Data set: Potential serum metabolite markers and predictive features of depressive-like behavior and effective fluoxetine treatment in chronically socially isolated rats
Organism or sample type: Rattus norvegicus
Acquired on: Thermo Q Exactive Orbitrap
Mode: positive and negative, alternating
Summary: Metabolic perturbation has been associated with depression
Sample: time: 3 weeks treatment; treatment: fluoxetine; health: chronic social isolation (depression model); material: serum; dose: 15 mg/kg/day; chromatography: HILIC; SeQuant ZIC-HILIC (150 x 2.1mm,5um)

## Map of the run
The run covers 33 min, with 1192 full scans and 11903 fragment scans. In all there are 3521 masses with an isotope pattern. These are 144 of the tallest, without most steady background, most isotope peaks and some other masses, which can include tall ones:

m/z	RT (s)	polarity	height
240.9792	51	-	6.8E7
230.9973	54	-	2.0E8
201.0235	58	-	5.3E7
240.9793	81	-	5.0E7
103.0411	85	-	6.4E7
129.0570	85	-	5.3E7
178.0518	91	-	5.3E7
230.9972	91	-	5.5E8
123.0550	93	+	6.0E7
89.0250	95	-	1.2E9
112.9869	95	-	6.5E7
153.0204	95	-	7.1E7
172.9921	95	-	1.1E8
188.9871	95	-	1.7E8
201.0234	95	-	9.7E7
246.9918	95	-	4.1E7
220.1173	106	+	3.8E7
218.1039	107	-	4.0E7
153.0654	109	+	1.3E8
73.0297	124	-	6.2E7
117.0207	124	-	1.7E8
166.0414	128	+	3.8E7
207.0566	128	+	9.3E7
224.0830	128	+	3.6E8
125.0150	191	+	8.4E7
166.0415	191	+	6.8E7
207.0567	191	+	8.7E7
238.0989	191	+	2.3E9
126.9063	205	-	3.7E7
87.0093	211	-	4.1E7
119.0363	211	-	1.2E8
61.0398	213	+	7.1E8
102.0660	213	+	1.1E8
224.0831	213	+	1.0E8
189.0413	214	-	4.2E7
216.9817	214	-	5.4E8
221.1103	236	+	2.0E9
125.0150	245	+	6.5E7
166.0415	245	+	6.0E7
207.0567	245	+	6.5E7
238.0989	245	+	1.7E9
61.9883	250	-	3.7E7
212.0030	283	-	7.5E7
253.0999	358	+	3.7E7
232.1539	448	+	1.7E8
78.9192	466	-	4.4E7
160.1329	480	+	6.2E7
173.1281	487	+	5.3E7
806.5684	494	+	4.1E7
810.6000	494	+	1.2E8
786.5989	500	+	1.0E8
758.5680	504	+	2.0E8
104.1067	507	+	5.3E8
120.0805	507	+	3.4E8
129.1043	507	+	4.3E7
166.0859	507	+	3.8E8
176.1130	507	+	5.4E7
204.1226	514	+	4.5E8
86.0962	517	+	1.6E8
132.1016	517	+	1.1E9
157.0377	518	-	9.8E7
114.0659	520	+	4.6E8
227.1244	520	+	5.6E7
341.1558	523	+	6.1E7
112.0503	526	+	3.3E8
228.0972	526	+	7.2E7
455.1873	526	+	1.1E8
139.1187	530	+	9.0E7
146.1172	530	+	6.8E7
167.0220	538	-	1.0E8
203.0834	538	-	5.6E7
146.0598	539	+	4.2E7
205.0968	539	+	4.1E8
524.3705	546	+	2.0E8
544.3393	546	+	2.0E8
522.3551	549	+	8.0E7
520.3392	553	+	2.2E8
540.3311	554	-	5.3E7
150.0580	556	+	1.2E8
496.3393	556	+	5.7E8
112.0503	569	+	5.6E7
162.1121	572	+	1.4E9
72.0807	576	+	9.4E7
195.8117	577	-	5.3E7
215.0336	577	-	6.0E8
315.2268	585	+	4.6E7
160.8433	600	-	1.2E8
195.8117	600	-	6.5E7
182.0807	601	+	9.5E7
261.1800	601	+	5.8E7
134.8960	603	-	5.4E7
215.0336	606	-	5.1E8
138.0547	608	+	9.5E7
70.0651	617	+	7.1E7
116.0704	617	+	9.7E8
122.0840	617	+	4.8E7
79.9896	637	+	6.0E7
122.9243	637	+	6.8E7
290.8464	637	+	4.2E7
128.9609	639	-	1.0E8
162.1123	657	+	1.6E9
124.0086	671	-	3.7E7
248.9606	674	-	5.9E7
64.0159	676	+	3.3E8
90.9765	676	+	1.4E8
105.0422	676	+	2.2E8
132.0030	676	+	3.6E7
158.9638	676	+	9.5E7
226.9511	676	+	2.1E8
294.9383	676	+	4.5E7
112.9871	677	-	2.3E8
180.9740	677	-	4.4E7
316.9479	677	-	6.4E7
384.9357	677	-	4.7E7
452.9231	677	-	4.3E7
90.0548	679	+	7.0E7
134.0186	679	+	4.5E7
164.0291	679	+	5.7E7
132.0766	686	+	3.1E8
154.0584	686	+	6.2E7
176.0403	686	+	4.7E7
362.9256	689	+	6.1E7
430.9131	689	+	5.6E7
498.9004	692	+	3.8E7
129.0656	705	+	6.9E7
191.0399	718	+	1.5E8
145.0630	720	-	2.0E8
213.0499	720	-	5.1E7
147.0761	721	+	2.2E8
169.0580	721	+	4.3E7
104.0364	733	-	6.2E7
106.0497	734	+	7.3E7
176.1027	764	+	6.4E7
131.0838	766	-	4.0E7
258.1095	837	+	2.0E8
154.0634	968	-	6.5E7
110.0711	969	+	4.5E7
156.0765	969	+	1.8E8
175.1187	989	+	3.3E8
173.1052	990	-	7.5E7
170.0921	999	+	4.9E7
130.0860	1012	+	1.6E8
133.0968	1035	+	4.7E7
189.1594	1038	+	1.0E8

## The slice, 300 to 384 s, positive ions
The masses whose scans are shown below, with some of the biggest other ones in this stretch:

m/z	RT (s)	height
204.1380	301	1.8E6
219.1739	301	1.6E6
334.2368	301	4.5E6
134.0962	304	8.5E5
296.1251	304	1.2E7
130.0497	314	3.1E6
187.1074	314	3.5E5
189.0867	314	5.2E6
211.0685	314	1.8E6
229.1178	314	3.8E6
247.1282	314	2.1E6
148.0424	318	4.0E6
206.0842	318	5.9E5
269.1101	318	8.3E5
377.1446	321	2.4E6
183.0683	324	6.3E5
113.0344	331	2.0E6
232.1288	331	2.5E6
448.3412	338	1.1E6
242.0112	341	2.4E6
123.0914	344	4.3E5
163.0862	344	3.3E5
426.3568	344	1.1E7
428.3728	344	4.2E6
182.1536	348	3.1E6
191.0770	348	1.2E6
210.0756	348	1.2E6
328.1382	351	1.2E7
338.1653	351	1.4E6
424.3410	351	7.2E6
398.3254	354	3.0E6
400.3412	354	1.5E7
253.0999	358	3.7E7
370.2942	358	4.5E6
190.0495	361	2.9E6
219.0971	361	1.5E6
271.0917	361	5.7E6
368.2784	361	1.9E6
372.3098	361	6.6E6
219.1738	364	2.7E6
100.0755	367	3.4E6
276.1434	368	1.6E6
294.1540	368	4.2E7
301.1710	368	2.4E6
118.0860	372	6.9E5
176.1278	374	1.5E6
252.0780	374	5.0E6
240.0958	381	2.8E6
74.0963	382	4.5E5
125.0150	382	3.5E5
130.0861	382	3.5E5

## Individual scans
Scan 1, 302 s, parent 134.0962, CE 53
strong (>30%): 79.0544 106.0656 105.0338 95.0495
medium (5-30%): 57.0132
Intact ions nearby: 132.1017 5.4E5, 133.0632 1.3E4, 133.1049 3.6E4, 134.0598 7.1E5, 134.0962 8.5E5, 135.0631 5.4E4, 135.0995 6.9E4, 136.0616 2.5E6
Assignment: The ion is C9H12N+. (p = 0.99).
Annotated peaks: 106.0656: C7H8N+ (C2H4 lost); 79.0544: C6H7+ (C3H5N lost)
Chance of each structure for C9H11N [M+H]+: 1,2,3,4-Tetrahydroquinoline, c1ccc2c(c1)CCCN2, p=27%; other, p=73%

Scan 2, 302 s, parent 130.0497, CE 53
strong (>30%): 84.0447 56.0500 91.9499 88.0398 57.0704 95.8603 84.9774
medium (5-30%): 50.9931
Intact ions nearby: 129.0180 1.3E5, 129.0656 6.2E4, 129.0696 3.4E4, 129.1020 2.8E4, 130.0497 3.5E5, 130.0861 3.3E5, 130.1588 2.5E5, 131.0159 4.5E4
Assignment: The ion is C5H8NO3+. May be an in-source fragment. (p = 1.00).
Annotated peaks: 88.0398: C3H6NO2+ (C2H2O lost); 84.0447: C4H6NO+ (CH2O2 lost); 56.0500: C3H6N+ (C2H2O3 lost)

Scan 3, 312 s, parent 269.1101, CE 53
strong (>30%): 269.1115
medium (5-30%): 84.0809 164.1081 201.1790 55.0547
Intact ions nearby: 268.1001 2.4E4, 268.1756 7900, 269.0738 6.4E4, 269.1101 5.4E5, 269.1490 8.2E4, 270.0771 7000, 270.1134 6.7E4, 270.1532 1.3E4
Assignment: Likely formula C10H18N2O5 ([M+Na]+, ion C10H18N2NaO5+). This ion alone may not settle the call. (p = 0.92).
Annotated peaks: 269.1115: C10H18N2NaO5+ (precursor); 84.0809: C5H10N+ (C5H8NNaO5 lost); 55.0547: C4H7+

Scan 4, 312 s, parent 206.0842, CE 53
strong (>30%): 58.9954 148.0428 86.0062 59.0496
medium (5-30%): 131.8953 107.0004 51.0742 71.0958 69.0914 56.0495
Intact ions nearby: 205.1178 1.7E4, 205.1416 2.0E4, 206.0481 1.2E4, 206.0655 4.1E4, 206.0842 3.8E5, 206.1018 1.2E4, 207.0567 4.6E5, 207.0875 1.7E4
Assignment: Ion formula probably C8H16NO3S+. (p = 0.87).
Annotated peaks: 148.0428: C5H10NO2S+ (C3H6O lost); 86.0062: C3H4NS+ (C5H12O3 lost); 59.0496: C3H7O+ (C5H9NO2S lost); 58.9954: C2H3S+ (C6H13NO3 lost); 56.0495: C3H6N+ (C5H10O3S lost)

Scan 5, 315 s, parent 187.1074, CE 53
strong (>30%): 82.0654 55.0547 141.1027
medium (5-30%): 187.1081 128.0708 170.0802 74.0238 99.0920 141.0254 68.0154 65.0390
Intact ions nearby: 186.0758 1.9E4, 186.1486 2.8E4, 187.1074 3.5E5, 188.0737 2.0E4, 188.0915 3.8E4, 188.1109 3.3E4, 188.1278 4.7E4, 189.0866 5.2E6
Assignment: The ion is C8H15N2O3+. (p = 1.00).
Annotated peaks: 187.1081: C8H15N2O3+ (precursor); 141.1027: C7H13N2O+ (CH2O2 lost); 128.0708: C6H10NO2+ (C2H5NO lost); 99.0920: C5H11N2+ (C3H4O3 lost); 82.0654: C5H8N+ (C3H7NO3 lost); 74.0238: C2H4NO2+ (C6H11NO lost); 65.0390: C5H5+ (C3H10N2O3 lost); 55.0547: C4H7+ (C4H8N2O3 lost)

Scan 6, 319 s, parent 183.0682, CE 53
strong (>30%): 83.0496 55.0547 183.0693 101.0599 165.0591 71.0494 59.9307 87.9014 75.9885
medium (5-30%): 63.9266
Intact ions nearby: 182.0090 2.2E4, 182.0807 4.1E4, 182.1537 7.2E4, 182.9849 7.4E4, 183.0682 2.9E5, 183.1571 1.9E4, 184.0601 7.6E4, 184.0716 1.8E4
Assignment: Ion formula probably C6H15O4S+. (p = 0.74).
Annotated peaks: 183.0693: C6H15O4S+ (precursor); 165.0591: C6H13O3S+ (H2O lost); 101.0599: C5H9O2+; 83.0496: C5H7O+; 71.0494: C4H7O+; 55.0547: C4H7+

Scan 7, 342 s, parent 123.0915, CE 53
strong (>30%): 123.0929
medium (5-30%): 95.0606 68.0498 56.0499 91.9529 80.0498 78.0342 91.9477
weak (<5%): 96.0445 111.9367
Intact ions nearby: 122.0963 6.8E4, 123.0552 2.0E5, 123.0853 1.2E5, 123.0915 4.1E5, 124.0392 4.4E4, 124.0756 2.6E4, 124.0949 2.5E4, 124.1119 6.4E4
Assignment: Likely formula C7H10N2 ([M+H]+, ion C7H11N2+). (p = 0.96).
Annotated peaks: 123.0929: C7H11N2+ (precursor); 95.0606: C5H7N2+ (C2H4 lost); 80.0498: C5H6N+ (C2H5N lost); 78.0342: C5H4N+ (C2H7N lost); 68.0498: C4H6N+ (C3H5N lost); 56.0499: C3H6N+ (C4H5N lost)

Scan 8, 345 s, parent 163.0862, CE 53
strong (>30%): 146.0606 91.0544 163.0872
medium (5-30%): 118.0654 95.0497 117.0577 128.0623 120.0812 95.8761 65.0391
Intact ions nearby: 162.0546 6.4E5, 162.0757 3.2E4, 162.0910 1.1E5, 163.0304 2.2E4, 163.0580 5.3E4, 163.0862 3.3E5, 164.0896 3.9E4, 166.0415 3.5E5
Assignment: The ion is C9H11N2O+. (p = 1.00).
Annotated peaks: 163.0872: C9H11N2O+ (precursor); 146.0606: C9H8NO+ (NH3 lost); 120.0812: C8H10N+ (HNCO lost); 118.0654: C8H8N+ (CH3NO lost); 117.0577: C8H7N+•; 95.0497: C6H7O+ (C3H4N2 lost); 91.0544: C7H7+ (C2H4N2O lost); 65.0391: C5H5+ (C4H6N2O lost)

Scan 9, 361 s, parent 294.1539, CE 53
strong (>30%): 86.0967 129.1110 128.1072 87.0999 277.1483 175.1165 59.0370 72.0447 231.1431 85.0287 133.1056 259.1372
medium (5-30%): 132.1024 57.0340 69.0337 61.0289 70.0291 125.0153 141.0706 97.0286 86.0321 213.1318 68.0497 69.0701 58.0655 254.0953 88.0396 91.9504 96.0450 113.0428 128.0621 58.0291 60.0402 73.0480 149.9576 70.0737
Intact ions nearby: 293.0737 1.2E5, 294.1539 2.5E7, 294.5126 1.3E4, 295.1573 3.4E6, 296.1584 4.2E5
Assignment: Likely formula C12H23NO7 ([M+H]+, ion C12H24NO7+). (p = 0.75). Likely class: Carboxylic acids and derivatives.
Annotated peaks: 141.0706: C11H9+; 132.1024: C6H14NO2+ (C6H10O5 lost); 128.1072: C7H14NO+ (C5H10O6 lost); 128.0621: C10H8+•; 97.0286: C5H5O2+; 96.0450: C5H6NO+; 88.0396: C3H6NO2+; 86.0967: C5H12N+; 85.0287: C4H5O2+; 72.0447: C3H6NO+; 70.0291: C3H4NO+; 69.0701: C5H9+; 69.0337: C4H5O+; 68.0497: C4H6N+; 61.0289: C2H5O2+; 58.0655: C3H8N+; 58.0291: C2H4NO+; 57.0340: C3H5O+

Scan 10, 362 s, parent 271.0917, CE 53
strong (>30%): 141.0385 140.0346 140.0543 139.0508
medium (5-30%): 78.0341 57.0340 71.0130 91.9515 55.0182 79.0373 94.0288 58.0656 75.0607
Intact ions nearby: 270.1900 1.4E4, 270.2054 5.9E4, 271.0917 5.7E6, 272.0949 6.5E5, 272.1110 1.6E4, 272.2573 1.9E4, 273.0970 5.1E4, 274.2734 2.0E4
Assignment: Likely formula C11H14N2O6 ([M+H]+, ion C11H15N2O6+). This scan alone may not settle the call. (p = 0.80).
Annotated peaks: 140.0346: C6H6NO3+ (C5H9NO3 lost); 139.0508: C6H7N2O2+ (C5H8O4 lost); 94.0288: C5H4NO+ (C6H11NO5 lost); 78.0341: C5H4N+ (C6H11NO6 lost); 71.0130: C3H3O2+; 58.0656: C3H8N+; 57.0340: C3H5O+; 55.0182: C3H3O+
Chance of each structure for C11H14N2O6 [M+H]+: 1 Beta-ribofuranosylpyridin-4-one 3-carboxamide, NC(=O)c1cn(C2OC(CO)C(O)C2O)ccc1=O, p=13%; NC(=O)c1cccn(C2OC(CO)C(O)C2O)c1=O, p=5%; other, p=82%

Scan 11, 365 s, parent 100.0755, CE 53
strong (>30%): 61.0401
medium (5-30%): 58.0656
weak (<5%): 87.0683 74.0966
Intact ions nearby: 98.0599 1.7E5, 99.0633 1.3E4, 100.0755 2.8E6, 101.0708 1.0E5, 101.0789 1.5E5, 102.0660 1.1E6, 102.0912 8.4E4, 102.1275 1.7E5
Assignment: Ion formula probably C5H10NO+. Some main peaks are unassigned, so the spectrum may be mixed.

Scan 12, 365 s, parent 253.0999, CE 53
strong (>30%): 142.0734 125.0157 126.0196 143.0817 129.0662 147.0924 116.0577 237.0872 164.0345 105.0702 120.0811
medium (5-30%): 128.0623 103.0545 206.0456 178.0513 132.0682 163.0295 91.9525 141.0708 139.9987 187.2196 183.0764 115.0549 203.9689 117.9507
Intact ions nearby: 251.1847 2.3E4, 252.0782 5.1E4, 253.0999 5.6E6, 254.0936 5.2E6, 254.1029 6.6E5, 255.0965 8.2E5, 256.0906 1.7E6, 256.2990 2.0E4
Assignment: Likely formula C12H16N2O2S ([M+H]+, ion C12H17N2O2S+). (p = 0.89). Likely class: Benzene and substituted derivatives. This scan alone may not settle the call.
Annotated peaks: 147.0924: C9H11N2+ (C3H6O2S lost); 143.0817: C6H11N2O2+ (C6H6S lost); 141.0708: C11H9+; 132.0682: C8H8N2+•; 129.0662: C5H9N2O2+ (C7H8S lost); 128.0623: C10H8+•; 120.0811: C8H10N+ (C4H7NO2S lost); 115.0549: C9H7+ (C3H10N2O2S lost); 105.0702: C8H9+ (C4H8N2O2S lost); 103.0545: C8H7+ (C4H10N2O2S lost)

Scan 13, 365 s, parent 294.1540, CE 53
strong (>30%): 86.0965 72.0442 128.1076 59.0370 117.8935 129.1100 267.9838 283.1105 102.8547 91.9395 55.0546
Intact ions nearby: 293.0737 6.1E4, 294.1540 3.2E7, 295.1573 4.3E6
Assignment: Ion formula probably C12H24NO7+. (p = 0.65).
Annotated peaks: 128.1076: C7H14NO+ (C5H10O6 lost); 86.0965: C5H12N+; 72.0442: C3H6NO+; 55.0546: C4H7+

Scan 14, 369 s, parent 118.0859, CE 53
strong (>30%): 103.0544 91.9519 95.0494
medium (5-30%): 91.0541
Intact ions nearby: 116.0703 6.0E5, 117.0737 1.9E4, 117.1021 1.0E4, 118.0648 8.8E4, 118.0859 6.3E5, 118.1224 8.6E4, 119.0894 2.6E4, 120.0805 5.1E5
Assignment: Ion formula probably C5H12NO2+. Some main peaks are unassigned, so the spectrum may be mixed.

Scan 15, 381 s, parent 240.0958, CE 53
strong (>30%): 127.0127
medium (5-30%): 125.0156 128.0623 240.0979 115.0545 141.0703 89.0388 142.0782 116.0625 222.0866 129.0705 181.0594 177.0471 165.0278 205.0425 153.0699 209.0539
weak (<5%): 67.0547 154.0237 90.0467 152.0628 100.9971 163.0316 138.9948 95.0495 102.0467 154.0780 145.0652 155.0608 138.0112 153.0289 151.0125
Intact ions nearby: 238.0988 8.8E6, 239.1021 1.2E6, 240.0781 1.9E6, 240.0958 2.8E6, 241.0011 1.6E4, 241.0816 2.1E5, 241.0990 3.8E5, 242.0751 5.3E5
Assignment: The ion is C13H17ClNO+. What was isolated is the M+2 isotope of that ion.

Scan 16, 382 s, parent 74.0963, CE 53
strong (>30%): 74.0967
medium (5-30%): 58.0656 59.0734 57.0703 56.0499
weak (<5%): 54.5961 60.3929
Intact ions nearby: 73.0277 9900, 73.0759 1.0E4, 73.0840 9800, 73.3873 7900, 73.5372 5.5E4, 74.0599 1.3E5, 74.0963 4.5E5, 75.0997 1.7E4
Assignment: The ion is C4H12N+. (p = 1.00). Likely class: Organonitrogen compounds.
Annotated peaks: 74.0967: C4H12N+ (precursor); 58.0656: C3H8N+ (CH4 lost); 57.0703: C4H9+ (NH3 lost)

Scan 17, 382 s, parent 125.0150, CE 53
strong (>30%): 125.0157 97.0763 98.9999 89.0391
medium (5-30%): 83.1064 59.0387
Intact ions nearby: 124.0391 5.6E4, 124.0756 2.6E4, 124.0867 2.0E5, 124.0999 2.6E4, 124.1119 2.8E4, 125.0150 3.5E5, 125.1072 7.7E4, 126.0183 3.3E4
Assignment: The ion is C7H6Cl+. This scan alone may not settle the call.

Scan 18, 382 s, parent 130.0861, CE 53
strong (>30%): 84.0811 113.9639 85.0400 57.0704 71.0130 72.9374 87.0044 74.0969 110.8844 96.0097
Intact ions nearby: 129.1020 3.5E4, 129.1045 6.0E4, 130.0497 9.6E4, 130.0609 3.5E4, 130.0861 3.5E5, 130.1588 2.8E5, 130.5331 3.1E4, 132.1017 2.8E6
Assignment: The ion is C6H12NO2+. The spectrum may be mixed.

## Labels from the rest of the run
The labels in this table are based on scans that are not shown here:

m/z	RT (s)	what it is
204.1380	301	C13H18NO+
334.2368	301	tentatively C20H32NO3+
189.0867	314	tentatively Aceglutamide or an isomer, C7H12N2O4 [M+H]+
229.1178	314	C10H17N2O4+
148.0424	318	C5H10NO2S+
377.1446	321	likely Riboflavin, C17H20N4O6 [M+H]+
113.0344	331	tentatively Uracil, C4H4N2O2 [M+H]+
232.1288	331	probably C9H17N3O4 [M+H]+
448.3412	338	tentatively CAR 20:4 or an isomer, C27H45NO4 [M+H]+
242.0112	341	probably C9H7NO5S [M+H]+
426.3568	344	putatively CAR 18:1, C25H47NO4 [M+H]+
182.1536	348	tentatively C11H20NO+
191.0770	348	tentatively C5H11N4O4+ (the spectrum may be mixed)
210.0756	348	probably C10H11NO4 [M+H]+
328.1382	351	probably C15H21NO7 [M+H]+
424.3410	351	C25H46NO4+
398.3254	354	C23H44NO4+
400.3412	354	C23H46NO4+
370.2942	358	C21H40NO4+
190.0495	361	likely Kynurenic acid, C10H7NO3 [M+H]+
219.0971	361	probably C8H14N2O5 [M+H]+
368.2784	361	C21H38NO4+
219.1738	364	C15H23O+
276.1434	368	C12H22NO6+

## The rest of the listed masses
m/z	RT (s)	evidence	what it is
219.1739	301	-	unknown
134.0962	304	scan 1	C9H12N+
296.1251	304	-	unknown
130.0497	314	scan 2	C5H8NO3+
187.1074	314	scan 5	C8H15N2O3+
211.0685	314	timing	probably [M+Na]+ of the molecule that gives 189.0867 (tentatively Aceglutamide or an isomer)
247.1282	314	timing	probably [M+H]+ of the molecule that gives 269.1101 (C10H18N2O5)
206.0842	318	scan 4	tentatively C8H16NO3S+
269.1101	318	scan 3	probably C10H18N2O5 [M+Na]+
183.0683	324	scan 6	tentatively C6H15O4S+
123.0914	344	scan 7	probably C7H10N2 [M+H]+
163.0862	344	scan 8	C9H11N2O+
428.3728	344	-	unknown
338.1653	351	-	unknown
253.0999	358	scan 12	probably C12H16N2O2S [M+H]+
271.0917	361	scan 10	probably C11H14N2O6 [M+H]+
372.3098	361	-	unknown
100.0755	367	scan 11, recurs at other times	tentatively C5H10NO+ (the spectrum may be mixed) (perhaps background, or a peak's tail)
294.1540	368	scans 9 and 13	probably C12H23NO7 [M+H]+
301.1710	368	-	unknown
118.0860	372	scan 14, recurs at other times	tentatively C5H12NO2+ (the spectrum may be mixed) (perhaps background, or a peak's tail)
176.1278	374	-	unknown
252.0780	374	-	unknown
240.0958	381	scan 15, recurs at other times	perhaps an isotope peak of C13H17ClNO+ (perhaps background, or a peak's tail)
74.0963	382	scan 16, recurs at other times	C4H12N+ (perhaps background, or a peak's tail)
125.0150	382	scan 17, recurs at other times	probably C7H6Cl+ (perhaps background, or a peak's tail)
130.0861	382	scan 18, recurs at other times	probably C6H12NO2+ (the spectrum may be mixed) (perhaps background, or a peak's tail)

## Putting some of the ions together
- At 314 s, 2 masses probably come from one molecule, tentatively Aceglutamide or an isomer (C7H12N2O4): 189.0867 [M+H]+ and 211.0685 [M+Na]+.
- At 318 s, 2 masses probably come from one molecule, C10H18N2O5: 269.1101 [M+Na]+ and 247.1282 [M+H]+.